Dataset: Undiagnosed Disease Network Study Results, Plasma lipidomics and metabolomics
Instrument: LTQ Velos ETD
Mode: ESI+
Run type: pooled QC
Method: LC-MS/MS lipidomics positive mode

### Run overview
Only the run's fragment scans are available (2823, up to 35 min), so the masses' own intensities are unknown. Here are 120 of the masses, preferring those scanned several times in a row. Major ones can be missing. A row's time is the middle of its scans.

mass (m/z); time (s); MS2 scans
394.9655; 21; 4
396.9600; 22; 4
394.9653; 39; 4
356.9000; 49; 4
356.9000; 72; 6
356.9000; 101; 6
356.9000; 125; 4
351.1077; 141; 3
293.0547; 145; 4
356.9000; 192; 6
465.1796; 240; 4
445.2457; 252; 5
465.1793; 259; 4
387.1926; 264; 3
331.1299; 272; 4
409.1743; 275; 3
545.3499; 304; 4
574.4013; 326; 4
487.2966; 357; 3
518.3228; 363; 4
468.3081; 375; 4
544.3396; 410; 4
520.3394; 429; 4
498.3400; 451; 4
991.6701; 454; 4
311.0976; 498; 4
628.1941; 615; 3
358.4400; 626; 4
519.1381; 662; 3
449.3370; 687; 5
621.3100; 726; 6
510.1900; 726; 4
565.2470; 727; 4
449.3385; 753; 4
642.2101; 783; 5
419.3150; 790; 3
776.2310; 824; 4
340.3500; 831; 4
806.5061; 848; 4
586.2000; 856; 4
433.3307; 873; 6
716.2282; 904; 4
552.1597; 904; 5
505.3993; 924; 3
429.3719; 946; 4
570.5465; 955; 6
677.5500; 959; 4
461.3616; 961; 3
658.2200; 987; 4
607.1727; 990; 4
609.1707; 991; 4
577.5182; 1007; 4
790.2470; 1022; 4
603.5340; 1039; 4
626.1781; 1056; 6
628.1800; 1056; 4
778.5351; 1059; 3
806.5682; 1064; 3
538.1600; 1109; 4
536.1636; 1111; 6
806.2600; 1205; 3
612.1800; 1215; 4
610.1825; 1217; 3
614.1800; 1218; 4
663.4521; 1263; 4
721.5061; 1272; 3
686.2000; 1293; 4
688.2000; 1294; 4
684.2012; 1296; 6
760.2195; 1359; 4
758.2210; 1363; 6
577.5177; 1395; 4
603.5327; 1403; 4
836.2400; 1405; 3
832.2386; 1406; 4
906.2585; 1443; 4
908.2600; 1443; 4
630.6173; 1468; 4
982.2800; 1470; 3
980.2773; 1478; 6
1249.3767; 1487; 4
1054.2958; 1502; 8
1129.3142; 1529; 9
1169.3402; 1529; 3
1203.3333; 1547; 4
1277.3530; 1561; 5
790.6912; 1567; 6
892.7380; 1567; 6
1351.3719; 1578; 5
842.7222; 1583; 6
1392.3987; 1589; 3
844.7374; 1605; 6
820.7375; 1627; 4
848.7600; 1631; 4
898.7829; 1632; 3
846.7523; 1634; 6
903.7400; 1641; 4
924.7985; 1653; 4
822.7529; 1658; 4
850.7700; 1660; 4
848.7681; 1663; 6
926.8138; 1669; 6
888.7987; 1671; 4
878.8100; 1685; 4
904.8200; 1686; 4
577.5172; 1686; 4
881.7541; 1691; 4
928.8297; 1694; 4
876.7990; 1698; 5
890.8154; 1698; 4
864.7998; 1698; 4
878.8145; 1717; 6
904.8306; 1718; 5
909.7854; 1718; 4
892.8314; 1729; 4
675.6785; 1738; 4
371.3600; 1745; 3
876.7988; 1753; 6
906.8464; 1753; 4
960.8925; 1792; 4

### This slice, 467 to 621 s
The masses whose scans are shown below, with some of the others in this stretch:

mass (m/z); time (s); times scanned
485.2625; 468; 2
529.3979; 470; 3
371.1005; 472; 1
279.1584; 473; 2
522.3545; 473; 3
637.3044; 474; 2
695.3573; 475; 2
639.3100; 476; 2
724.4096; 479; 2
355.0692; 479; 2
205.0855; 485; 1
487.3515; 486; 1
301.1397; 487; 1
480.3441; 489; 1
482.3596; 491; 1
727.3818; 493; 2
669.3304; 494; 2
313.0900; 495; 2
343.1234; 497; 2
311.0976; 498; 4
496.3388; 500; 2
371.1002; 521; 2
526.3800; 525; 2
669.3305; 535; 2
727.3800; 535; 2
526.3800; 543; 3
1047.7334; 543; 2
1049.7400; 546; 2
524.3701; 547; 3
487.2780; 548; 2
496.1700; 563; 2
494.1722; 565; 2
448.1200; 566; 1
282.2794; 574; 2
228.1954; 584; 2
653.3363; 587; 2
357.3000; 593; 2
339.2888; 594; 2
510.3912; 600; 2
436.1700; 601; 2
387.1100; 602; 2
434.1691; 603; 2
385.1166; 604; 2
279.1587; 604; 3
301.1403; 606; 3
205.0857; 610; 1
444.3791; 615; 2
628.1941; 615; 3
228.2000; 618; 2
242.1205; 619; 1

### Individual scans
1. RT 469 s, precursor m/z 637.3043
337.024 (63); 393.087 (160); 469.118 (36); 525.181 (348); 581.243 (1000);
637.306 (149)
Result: Ion formula probably C33H51O8P2+. This ion alone may not settle the call.
Peak formulas, by exact mass:
- 337.024 C11H15O8P2+
- 393.087 C15H23O8P2+
- 525.181 C25H35O8P2+
- 581.243 C29H43O8P2+
- 637.306 C33H51O8P2+ (precursor)

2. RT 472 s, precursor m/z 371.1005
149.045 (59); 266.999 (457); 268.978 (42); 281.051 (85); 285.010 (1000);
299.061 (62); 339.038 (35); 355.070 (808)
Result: Reads as siloxane background ion. This scan alone may not settle the call.

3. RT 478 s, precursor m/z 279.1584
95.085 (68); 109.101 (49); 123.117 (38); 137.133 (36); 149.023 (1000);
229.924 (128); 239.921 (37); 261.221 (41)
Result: [M+H]+ of C16H22O4; a weak lead is Dibutyl phthalate, CCCCOC(=O)c1ccccc1C(=O)OCCCC or something close to it. Class: Benzene and substituted derivatives.
Peak formulas, by exact mass:
- 95.085 C7H11+
- 109.101 C8H13+
- 149.023 C8H5O3+

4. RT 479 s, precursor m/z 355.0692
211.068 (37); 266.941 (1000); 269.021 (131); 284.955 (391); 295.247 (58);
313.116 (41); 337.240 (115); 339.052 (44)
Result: Reads as siloxane background ion. This scan alone may not settle the call.

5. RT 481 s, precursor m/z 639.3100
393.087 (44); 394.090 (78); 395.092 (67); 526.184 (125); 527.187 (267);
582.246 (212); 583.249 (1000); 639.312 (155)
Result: Mass differences fit C4H8 to 583.249.

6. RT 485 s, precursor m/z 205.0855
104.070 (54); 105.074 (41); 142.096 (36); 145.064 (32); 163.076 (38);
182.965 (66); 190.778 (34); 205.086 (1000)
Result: Ion formula probably C12H13O3+.

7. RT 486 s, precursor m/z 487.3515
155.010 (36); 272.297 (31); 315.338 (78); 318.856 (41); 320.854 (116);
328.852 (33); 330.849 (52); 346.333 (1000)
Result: Mass differences fit C2H8NO4P to 346.333. Ranked ion formulas (unconfirmed): C29H47N2O4+ 0.08.

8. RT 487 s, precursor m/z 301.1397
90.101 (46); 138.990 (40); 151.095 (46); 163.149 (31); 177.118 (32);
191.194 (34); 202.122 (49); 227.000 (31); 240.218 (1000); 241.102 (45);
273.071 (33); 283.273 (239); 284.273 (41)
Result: Ion formula probably C16H22NaO4+. This ion alone may not settle the call. Much of the strong signal is not assigned to this ion.

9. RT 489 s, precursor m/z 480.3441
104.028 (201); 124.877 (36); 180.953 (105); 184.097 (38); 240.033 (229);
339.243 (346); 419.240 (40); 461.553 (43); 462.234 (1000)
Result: Ion formula probably C24H51NO6P+. This scan alone may not settle the call. Much of the strong signal is not assigned to this ion.

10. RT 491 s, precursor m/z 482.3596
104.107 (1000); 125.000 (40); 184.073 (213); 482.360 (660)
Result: Likely the lipid LPC O-16:0 (C24H52NO6P, [M+H]+).
Peak formulas, by exact mass:
- 104.107 C5H14NO+
- 125.000 C2H6O4P+
- 184.073 C5H15NO4P+
- 482.360 C24H53NO6P+ (precursor)

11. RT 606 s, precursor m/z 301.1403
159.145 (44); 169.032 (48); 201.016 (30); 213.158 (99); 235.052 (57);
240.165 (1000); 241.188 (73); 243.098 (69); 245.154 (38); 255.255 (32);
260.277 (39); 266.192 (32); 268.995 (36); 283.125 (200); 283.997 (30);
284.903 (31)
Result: Ion formula probably C16H22NaO4+. This scan alone may not settle the call. Much of the strong signal is not assigned to this ion.

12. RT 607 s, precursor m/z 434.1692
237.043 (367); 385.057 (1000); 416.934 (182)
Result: Ion formula probably C22H26F2N3O2S+. This scan alone may not settle the call. Much of the strong signal is not assigned to this ion.

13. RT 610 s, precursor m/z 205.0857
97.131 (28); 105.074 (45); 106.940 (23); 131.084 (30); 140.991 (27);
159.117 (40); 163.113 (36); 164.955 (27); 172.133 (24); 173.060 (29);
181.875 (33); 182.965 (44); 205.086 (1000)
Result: Ion formula probably C12H13O3+. This scan alone may not settle the call.

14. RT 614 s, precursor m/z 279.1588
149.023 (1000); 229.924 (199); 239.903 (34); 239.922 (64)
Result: Likely formula C16H22O4 ([M+H]+, ion C16H23O4+). Class: Benzene and substituted derivatives.
Peak formulas, by exact mass:
- 149.023 C8H5O3+

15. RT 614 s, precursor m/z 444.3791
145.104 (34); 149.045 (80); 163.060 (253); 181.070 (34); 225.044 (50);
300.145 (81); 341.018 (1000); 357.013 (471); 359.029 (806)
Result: Reads as siloxane background ion.

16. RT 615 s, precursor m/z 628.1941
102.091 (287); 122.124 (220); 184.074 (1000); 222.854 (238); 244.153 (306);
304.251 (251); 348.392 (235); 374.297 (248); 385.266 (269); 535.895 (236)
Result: Reads as siloxane background ion. This scan alone may not settle the call.

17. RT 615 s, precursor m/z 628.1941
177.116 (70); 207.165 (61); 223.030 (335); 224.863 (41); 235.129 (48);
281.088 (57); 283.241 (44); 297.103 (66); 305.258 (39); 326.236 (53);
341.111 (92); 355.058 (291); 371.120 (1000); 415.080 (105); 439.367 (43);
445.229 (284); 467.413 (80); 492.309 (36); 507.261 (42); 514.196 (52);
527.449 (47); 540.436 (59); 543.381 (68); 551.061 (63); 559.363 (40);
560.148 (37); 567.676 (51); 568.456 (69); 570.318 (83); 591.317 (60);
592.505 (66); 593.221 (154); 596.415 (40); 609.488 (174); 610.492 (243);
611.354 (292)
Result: Reads as siloxane background ion. This scan alone may not settle the call.

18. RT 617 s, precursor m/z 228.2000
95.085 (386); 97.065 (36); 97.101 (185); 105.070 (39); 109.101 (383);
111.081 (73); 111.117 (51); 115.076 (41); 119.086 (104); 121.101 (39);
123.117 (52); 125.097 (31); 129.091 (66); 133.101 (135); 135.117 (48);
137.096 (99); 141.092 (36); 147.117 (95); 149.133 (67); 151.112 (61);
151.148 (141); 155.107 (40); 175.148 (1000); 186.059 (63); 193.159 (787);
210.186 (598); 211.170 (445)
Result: Unknown.

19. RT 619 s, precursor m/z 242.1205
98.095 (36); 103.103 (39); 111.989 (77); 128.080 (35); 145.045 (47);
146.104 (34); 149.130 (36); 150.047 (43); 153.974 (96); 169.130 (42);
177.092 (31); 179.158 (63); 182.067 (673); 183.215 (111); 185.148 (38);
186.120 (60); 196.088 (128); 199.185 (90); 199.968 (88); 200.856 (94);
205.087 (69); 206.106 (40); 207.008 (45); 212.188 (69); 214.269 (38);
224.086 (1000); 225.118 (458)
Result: Ion formula probably C12H20NO2S+.
Peak formulas, by exact mass:
- 224.086 C12H16O2S+•
- 225.118 C12H19NOS+•

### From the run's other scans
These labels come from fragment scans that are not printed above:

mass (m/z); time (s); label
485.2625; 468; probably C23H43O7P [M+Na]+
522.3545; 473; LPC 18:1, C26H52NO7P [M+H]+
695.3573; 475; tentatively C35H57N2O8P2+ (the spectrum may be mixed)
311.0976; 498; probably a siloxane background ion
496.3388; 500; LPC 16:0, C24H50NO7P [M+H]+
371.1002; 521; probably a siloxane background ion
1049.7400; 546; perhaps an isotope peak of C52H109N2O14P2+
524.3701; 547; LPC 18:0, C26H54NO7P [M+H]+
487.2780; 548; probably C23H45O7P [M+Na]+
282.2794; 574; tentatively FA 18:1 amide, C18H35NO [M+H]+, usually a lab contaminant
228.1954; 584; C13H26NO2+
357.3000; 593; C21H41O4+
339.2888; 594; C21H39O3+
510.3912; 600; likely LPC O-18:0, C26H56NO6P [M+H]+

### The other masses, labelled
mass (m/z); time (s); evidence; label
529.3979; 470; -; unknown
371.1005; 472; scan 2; probably a siloxane background ion
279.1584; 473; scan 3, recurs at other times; tentatively Dibutyl phthalate or an isomer, C16H22O4 [M+H]+, usually a lab contaminant (perhaps background, or a peak's tail)
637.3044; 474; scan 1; tentatively C33H51O8P2+
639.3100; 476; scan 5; unknown
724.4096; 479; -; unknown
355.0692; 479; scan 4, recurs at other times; probably a siloxane background ion (perhaps background, or a peak's tail)
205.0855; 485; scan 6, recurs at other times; tentatively C12H13O3+ (perhaps background, or a peak's tail)
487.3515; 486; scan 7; unknown
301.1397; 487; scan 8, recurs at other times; tentatively C16H22NaO4+ (the spectrum may be mixed) (perhaps background, or a peak's tail)
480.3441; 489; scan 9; tentatively C24H51NO6P+ (the spectrum may be mixed)
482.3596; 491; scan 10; likely LPC O-16:0, C24H52NO6P [M+H]+
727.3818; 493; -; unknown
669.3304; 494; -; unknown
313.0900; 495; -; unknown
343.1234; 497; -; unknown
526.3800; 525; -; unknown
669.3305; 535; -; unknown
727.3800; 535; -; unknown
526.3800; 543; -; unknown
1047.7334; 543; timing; probably [2M+H]+ of the molecule that gives 524.3701 (LPC 18:0)
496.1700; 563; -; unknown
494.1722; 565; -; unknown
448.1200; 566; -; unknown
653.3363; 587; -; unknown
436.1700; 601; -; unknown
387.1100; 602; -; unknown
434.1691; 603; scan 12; tentatively C22H26F2N3O2S+ (the spectrum may be mixed)
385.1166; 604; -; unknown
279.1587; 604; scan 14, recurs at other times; probably C16H22O4 [M+H]+ (perhaps background, or a peak's tail)
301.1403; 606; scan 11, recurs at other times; tentatively C16H22NaO4+ (the spectrum may be mixed) (perhaps background, or a peak's tail)
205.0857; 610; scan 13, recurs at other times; tentatively C12H13O3+ (perhaps background, or a peak's tail)
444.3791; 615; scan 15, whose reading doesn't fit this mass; unknown
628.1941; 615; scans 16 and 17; probably a siloxane background ion
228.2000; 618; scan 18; unknown
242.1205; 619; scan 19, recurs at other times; tentatively C12H20NO2S+ (perhaps background, or a peak's tail)

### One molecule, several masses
- At 547 s, 2 masses probably come from one molecule, LPC 18:0 (C26H54NO7P): 524.3701 [M+H]+ and 1047.7334 [2M+H]+.